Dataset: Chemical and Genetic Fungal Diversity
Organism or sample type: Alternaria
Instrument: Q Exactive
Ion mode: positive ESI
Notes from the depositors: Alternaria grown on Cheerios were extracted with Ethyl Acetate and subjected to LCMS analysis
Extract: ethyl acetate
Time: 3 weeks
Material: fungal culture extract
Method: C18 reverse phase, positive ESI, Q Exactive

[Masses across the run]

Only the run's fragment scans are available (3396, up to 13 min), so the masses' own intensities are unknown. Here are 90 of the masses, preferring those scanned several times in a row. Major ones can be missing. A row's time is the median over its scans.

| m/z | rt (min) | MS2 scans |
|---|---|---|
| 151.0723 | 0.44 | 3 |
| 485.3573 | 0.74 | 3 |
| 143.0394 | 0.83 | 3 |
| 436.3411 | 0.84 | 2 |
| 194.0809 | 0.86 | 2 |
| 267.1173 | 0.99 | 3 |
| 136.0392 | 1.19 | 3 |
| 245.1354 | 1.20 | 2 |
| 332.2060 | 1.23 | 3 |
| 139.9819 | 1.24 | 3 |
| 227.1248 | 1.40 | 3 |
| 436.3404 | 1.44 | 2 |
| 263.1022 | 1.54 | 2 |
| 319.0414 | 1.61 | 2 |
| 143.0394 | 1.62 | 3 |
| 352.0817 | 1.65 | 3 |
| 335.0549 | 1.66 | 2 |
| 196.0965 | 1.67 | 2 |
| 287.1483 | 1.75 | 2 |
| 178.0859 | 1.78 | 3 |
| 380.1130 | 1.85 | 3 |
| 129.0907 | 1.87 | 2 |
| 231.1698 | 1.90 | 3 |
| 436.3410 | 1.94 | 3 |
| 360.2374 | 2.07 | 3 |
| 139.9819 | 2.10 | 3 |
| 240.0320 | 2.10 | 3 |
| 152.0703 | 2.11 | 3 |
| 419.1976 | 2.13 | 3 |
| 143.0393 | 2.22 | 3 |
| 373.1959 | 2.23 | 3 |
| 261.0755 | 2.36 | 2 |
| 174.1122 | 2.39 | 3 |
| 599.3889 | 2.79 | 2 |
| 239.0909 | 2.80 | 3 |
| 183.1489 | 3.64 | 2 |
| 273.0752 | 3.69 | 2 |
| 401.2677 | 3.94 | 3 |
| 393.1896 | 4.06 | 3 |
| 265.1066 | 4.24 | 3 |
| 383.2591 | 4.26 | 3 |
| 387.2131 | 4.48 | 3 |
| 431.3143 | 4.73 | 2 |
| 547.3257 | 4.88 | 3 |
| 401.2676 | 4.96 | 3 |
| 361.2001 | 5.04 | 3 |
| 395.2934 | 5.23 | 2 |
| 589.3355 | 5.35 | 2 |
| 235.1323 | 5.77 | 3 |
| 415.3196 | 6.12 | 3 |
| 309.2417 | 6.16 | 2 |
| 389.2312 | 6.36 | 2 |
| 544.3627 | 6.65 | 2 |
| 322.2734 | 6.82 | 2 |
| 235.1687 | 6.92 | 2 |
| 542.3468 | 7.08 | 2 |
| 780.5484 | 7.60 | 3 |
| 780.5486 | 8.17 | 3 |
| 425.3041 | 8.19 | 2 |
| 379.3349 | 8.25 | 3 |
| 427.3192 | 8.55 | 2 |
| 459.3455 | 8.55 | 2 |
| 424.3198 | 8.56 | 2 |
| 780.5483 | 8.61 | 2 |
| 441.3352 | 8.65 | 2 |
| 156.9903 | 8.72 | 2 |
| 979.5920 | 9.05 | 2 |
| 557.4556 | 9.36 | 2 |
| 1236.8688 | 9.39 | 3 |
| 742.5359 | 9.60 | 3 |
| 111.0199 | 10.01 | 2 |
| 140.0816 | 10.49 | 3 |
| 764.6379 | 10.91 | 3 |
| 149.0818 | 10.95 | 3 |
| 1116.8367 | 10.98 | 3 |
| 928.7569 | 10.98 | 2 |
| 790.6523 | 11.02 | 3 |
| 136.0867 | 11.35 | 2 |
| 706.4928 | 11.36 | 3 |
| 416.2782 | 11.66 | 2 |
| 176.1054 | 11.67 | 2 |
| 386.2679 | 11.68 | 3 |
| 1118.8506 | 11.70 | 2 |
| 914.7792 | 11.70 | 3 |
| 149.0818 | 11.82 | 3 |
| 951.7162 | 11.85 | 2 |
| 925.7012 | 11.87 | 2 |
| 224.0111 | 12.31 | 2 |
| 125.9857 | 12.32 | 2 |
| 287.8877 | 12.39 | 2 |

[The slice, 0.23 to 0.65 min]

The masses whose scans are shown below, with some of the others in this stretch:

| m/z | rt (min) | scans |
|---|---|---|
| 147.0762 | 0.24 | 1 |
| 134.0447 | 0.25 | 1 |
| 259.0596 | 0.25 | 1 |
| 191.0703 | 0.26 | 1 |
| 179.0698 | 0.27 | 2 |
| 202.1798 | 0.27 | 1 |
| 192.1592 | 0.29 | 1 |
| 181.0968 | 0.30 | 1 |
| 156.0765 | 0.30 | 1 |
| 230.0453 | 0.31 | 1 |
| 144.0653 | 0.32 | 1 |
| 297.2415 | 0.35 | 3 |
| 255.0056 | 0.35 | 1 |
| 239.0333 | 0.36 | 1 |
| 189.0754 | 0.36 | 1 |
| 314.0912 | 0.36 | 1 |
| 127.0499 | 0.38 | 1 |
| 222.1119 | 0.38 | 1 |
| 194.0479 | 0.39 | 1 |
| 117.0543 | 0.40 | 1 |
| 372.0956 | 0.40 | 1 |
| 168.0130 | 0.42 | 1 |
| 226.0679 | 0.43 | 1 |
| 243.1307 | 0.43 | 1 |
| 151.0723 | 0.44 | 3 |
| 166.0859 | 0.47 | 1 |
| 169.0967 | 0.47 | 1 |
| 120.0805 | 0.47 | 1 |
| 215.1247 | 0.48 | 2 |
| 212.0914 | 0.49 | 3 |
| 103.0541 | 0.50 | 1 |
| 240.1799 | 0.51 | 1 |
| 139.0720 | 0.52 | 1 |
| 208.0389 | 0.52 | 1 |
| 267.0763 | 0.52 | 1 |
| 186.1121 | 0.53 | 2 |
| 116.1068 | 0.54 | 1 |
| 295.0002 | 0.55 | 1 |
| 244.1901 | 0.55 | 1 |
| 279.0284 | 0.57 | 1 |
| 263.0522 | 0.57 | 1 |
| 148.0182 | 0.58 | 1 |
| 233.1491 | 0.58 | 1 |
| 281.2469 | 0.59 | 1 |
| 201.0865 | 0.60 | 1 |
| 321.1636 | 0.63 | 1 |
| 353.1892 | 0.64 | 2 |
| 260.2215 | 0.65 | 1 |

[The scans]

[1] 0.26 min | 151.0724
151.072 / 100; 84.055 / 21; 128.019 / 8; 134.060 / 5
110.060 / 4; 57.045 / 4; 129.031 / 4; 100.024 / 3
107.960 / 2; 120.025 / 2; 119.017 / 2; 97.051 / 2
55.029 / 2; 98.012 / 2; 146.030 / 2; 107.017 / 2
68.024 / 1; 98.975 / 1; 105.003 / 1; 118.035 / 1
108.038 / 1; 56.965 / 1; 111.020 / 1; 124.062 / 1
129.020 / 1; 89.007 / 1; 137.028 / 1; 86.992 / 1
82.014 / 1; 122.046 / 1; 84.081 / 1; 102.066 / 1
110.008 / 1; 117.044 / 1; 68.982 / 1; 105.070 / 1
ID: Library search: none. No confident formula. Fragments with one fitting formula: 110.060 C6H8NO+, 97.051 C3H5N4+, 84.055 C3H6N3+, 68.024 C2H2N3+, 57.045 C2H5N2+.

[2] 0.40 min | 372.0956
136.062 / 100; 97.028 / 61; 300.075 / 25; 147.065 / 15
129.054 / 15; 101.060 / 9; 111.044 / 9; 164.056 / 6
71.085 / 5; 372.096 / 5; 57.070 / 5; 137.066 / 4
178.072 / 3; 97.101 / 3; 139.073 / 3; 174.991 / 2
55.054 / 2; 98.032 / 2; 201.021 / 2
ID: Ion C13H18N5O6S+, likely [M+H]+ of C13H17N5O6S; structure open. Confidence 0.98. Likely class: 5'-deoxyribonucleosides.
Assigned peaks:
m/z 57.070 C4H9+
m/z 71.085 C5H11+
m/z 97.028 C5H5O2+
m/z 101.060 C5H9O2+
m/z 111.044 C6H7O2+
m/z 129.054 C6H9O3+
m/z 136.062 C5H6N5+
m/z 147.065 C6H11O4+
m/z 164.056 C6H6N5O+
m/z 300.075 C10H14N5O4S+
m/z 372.096 precursor
Structure candidates for C13H17N5O6S [M+H]+, most likely first:
Nc1ncnc2c1ncn2C1OC(CS(=O)CCC(=O)O)C(O)C1O (in silico): 0.12
other: 0.88

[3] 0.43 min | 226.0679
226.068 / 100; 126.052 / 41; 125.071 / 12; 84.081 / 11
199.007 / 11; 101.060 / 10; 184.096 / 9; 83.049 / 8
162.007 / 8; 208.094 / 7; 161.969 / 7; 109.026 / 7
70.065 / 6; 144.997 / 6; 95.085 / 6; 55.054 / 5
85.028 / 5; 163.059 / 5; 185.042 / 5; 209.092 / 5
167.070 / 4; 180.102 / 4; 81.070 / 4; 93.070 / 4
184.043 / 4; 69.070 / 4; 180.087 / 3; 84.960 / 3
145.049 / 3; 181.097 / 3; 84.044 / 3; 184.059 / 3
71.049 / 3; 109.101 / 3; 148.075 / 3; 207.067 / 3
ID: The ion is C8H13NNaO5+. This ion alone may not settle the call. Confidence 0.90.
Assigned peaks:
m/z 55.054 C4H7+
m/z 69.070 C5H9+
m/z 70.065 C4H8N+
m/z 71.049 C4H7O+
m/z 81.070 C6H9+
m/z 83.049 C5H7O+
m/z 84.044 C4H6NO+
m/z 84.081 C5H10N+
m/z 85.028 C4H5O2+
m/z 93.070 C7H9+
m/z 95.085 C7H11+
m/z 101.060 C5H9O2+
m/z 109.026 C4H6NaO2+
m/z 126.052 C4H9NNaO2+
m/z 145.049 C6H9O4+
m/z 163.059 C6H11O5+
m/z 185.042 C6H10NaO5+
m/z 226.068 precursor

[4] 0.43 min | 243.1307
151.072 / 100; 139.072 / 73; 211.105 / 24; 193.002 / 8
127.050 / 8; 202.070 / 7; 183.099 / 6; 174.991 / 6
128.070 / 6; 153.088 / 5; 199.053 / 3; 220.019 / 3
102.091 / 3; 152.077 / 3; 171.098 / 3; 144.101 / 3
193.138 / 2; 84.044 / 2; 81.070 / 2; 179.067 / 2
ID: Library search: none. No confident formula. Mass differences fit CH4O to 211.105.

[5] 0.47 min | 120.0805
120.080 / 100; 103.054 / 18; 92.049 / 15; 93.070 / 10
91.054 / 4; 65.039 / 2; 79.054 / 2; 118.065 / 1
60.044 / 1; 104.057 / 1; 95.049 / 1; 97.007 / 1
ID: The ion is C8H10N+. May be an in-source fragment. Confidence 1.00.
Assigned peaks:
m/z 65.039 C5H5+
m/z 79.054 C6H7+
m/z 91.054 C7H7+
m/z 92.049 C6H6N+
m/z 93.070 C7H9+
m/z 103.054 C8H7+
m/z 120.080 precursor

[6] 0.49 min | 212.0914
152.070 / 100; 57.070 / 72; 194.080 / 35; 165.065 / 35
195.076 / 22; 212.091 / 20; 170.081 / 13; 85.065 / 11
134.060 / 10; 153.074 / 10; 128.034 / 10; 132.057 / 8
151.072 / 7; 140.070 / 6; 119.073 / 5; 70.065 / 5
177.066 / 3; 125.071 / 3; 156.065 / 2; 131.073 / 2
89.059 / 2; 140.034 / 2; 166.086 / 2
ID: The ion is C10H14NO4+. Confidence 0.99.
Assigned peaks:
m/z 57.070 C4H9+
m/z 70.065 C4H8N+
m/z 85.065 C5H9O+
m/z 128.034 C5H6NO3+
m/z 134.060 C8H8NO+
m/z 140.070 C7H10NO2+
m/z 152.070 C8H10NO2+
m/z 170.081 C8H12NO3+
m/z 194.080 C10H12NO3+
m/z 212.091 precursor

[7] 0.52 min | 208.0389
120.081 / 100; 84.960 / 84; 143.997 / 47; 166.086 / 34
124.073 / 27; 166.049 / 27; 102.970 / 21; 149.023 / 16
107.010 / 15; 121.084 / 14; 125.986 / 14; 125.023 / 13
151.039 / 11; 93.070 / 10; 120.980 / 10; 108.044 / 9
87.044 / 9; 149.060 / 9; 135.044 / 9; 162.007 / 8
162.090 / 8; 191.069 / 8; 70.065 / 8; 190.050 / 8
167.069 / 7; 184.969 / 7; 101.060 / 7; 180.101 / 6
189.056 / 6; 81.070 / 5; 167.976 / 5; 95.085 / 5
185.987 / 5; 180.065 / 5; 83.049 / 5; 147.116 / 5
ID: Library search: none. No confident formula. Fragments with one fitting formula: 101.060 C5H9O2+, 87.044 C4H7O2+, 70.065 C4H8N+.

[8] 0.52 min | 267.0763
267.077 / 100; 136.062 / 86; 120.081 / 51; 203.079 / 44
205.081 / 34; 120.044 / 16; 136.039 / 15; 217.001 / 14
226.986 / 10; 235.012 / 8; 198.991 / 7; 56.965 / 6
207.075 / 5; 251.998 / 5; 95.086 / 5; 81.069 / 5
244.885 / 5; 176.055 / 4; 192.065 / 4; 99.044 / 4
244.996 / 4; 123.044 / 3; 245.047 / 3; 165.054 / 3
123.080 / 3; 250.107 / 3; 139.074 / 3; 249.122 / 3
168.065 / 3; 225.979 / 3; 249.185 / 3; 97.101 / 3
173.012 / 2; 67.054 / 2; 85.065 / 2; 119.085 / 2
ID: The ion is C10H16N2NaO3S+. This ion alone may not settle the call.

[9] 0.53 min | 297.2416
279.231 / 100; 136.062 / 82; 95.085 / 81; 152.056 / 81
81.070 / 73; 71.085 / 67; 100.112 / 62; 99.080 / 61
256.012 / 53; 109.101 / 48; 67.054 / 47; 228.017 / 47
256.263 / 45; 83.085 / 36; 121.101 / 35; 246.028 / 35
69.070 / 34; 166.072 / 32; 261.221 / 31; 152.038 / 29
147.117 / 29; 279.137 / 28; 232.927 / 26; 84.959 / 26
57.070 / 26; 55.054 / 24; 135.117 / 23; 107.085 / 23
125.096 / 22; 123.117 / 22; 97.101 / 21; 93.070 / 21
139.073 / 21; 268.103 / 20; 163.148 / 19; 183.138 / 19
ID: The ion is C18H33O3+. Confidence 1.00.
Assigned peaks:
m/z 55.054 C4H7+
m/z 57.070 C4H9+
m/z 67.054 C5H7+
m/z 69.070 C5H9+
m/z 71.085 C5H11+
m/z 81.070 C6H9+
m/z 83.085 C6H11+
m/z 93.070 C7H9+
m/z 95.085 C7H11+
m/z 97.101 C7H13+
m/z 99.080 C6H11O+
m/z 107.085 C8H11+
m/z 109.101 C8H13+
m/z 123.117 C9H15+
m/z 125.096 C8H13O+
m/z 135.117 C10H15+
m/z 147.117 C11H15+
m/z 163.148 C12H19+
m/z 183.138 C11H19O2+
m/z 261.221 C18H29O+
m/z 279.231 C18H31O2+

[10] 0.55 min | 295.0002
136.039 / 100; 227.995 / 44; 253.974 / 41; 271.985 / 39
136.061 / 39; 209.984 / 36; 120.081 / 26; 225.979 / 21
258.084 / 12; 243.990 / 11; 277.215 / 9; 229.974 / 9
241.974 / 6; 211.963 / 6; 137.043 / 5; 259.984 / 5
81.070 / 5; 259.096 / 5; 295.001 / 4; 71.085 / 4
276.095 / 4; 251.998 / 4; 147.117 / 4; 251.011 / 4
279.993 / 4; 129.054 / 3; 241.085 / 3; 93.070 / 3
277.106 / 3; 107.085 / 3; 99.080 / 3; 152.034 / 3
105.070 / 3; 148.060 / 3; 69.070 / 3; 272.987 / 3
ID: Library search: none. Tentative formulas, best first: C11H10Cl2N2NaO2+ 0.11.

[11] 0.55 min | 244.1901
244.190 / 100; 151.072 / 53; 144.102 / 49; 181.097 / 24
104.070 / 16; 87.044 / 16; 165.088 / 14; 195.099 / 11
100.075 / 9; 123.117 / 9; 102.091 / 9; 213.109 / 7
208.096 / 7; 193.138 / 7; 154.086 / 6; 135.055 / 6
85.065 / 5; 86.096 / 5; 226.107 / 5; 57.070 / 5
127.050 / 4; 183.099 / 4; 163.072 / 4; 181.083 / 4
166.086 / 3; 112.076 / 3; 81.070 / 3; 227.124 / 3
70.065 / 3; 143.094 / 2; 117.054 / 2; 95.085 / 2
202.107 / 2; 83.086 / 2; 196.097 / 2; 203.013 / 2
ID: Ion C13H26NO3+, likely [M+H]+ of C13H25NO3; structure open.

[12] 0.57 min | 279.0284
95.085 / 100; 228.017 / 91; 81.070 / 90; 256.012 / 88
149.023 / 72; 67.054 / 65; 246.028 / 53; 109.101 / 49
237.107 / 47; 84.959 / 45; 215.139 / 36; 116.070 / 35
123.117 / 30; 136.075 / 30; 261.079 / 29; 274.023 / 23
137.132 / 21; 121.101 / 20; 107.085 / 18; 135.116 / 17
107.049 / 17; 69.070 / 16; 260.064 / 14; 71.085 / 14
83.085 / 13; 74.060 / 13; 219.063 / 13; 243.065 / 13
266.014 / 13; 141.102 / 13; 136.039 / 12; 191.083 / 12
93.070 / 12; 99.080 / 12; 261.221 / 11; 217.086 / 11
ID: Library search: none. No confident formula. Fragments with one fitting formula: 116.070 C5H10NO2+, 107.049 C7H7O+, 99.080 C6H11O+, 83.085 C6H11+, 81.070 C6H9+, 74.060 C3H8NO+, 71.085 C5H11+, 69.070 C5H9+, 67.054 C5H7+.

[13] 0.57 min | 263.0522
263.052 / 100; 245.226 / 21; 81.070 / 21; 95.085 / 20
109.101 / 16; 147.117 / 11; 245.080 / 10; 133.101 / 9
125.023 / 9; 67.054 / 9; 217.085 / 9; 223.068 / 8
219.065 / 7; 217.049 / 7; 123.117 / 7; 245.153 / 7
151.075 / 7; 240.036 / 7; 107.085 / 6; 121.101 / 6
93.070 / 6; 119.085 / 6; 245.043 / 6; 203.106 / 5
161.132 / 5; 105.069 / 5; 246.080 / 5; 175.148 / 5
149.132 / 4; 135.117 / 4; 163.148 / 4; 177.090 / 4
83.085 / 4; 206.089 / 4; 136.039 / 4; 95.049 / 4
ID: Ion formula probably C11H12NaO6+. This ion alone may not settle the call.

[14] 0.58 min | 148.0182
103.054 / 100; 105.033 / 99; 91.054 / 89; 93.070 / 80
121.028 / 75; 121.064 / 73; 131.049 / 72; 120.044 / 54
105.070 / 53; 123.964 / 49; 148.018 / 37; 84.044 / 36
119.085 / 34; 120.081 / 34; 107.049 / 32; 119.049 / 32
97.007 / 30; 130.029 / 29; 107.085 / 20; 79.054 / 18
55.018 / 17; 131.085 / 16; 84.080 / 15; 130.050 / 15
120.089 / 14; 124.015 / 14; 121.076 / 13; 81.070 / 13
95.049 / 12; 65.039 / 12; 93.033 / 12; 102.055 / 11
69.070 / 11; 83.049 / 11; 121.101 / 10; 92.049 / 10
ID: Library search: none. No confident formula. Fragments with one fitting formula: 83.049 C5H7O+, 55.018 C3H3O+.

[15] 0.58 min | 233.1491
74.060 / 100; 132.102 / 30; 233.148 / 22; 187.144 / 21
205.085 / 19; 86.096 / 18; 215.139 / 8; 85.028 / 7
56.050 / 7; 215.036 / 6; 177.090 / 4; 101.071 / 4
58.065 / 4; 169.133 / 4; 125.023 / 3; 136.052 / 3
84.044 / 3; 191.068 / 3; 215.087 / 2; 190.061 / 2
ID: Ion C10H21N2O4+, likely [M+H]+ of C10H20N2O4; structure open. Confidence 0.96. Likely class: Carboxylic acids and derivatives.
Assigned peaks:
m/z 56.050 C3H6N+
m/z 74.060 C3H8NO+
m/z 85.028 C4H5O2+
m/z 86.096 C5H12N+
m/z 132.102 C6H14NO2+
m/z 187.144 C9H19N2O2+
m/z 215.139 C10H19N2O3+
m/z 233.148 precursor

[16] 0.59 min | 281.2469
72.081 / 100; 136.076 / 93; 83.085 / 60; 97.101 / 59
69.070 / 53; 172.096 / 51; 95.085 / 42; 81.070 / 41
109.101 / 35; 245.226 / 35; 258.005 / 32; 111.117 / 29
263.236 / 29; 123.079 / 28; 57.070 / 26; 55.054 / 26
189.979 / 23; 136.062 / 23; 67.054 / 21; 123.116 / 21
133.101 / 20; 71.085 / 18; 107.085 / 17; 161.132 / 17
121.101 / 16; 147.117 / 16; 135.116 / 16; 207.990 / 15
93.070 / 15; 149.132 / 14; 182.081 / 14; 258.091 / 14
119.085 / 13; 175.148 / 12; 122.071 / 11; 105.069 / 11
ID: The ion is C18H33O2+. Confidence 1.00.
Assigned peaks:
m/z 55.054 C4H7+
m/z 57.070 C4H9+
m/z 67.054 C5H7+
m/z 69.070 C5H9+
m/z 71.085 C5H11+
m/z 81.070 C6H9+
m/z 83.085 C6H11+
m/z 93.070 C7H9+
m/z 95.085 C7H11+
m/z 97.101 C7H13+
m/z 105.069 C8H9+
m/z 107.085 C8H11+
m/z 109.101 C8H13+
m/z 111.117 C8H15+
m/z 119.085 C9H11+
m/z 123.116 C9H15+
m/z 135.116 C10H15+
m/z 147.117 C11H15+
m/z 149.132 C11H17+
m/z 245.226 C18H29+
m/z 263.236 C18H31O+

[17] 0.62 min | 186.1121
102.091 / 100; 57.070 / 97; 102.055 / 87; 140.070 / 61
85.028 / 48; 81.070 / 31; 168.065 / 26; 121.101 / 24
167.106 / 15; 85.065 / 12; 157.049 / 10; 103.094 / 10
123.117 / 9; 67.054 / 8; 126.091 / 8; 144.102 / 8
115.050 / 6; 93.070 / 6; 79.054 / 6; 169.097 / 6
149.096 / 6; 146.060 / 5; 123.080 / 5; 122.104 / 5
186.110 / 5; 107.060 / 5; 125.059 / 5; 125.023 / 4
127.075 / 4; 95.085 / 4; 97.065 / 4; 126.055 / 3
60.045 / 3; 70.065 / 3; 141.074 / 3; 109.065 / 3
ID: Ion C9H16NO3+, likely [M+H]+ of C9H15NO3; structure open. Confidence 0.81.
Assigned peaks:
m/z 57.070 C4H9+
m/z 67.054 C5H7+
m/z 79.054 C6H7+
m/z 81.070 C6H9+
m/z 85.028 C4H5O2+
m/z 85.065 C5H9O+
m/z 93.070 C7H9+
m/z 102.055 C4H8NO2+
m/z 102.091 C5H12NO+
m/z 123.080 C8H11O+
m/z 125.059 C7H9O2+
m/z 126.091 C7H12NO+
m/z 140.070 C7H10NO2+
m/z 144.102 C7H14NO2+
m/z 186.110 precursor
Structure candidates for C9H15NO3 [M+H]+, most likely first:
CC(=O)CC(=O)NC(=O)CC(C)C (in silico): 0.07
2-methyl-N-(3-oxobutanoyl)butanamide, CCC(C)C(=O)NC(=O)CC(C)=O: 0.06
N-(3-oxobutanoyl)pentanamide, CCCCC(=O)NC(=O)CC(C)=O: 0.04
other: 0.83

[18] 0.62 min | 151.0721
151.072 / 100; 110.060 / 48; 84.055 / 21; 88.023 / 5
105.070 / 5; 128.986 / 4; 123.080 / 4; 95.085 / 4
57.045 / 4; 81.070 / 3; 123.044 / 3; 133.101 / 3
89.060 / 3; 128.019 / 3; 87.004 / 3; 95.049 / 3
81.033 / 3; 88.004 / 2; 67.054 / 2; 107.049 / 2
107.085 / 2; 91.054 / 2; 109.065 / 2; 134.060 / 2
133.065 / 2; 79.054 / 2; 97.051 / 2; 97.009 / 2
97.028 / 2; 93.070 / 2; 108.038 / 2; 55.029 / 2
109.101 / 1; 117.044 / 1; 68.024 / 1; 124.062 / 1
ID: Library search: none. No confident formula. Fragments with one fitting formula: 110.060 C6H8NO+, 95.085 C7H11+, 95.049 C6H7O+, 89.060 C4H9O2+, 84.055 C3H6N3+, 81.070 C6H9+, 81.033 C5H5O+, 67.054 C5H7+, 57.045 C2H5N2+.

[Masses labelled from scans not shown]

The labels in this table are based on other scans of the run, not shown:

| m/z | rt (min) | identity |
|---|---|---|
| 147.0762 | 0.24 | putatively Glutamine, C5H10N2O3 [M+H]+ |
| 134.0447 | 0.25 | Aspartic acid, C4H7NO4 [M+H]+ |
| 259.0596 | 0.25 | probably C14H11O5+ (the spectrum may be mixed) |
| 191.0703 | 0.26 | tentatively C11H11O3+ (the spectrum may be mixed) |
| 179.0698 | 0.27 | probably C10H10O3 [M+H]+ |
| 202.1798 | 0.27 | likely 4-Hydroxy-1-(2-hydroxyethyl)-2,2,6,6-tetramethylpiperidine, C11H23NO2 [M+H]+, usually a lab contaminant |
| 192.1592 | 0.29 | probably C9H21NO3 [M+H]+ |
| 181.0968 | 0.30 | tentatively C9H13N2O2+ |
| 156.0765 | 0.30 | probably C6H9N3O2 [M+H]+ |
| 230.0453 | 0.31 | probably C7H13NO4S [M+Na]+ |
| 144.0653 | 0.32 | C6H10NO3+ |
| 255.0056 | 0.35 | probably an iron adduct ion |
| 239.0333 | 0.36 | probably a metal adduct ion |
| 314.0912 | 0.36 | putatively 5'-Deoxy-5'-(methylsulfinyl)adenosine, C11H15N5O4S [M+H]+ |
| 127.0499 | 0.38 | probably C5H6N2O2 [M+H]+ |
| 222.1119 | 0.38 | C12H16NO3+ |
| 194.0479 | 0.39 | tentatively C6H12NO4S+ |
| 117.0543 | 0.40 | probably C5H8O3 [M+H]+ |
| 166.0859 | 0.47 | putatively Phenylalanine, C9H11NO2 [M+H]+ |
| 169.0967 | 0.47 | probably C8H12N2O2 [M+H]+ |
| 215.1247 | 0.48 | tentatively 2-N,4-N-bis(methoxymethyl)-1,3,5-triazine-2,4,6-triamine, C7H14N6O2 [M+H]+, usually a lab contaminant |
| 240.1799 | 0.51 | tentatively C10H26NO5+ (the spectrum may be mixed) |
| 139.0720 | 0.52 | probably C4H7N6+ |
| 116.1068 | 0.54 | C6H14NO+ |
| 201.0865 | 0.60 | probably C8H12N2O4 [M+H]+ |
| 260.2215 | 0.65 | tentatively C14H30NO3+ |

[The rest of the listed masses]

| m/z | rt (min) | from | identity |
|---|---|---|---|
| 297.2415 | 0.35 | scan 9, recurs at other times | C18H33O3+ (perhaps background, or a peak's tail) |
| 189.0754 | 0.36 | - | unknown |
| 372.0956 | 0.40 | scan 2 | probably C13H17N5O6S [M+H]+ |
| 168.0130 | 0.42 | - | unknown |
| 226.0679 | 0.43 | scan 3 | probably C8H13NNaO5+ |
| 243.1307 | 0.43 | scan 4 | unknown |
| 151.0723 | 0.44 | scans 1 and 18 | unknown |
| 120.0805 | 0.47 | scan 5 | C8H10N+ |
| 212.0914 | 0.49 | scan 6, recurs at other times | C10H14NO4+ (perhaps background, or a peak's tail) |
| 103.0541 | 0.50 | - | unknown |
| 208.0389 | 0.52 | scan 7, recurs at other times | unknown (perhaps background, or a peak's tail) |
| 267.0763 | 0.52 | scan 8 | probably C10H16N2NaO3S+ |
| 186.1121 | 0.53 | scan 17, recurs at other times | probably C9H15NO3 [M+H]+ (perhaps background, or a peak's tail) |
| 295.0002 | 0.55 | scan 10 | unknown |
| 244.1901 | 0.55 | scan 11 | probably C13H25NO3 [M+H]+ |
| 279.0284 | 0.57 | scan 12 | unknown |
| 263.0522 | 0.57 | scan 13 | tentatively C11H12NaO6+ |
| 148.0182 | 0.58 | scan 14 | unknown |
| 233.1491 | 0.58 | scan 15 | probably C10H20N2O4 [M+H]+ |
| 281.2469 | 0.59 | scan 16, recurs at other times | C18H33O2+ (perhaps background, or a peak's tail) |
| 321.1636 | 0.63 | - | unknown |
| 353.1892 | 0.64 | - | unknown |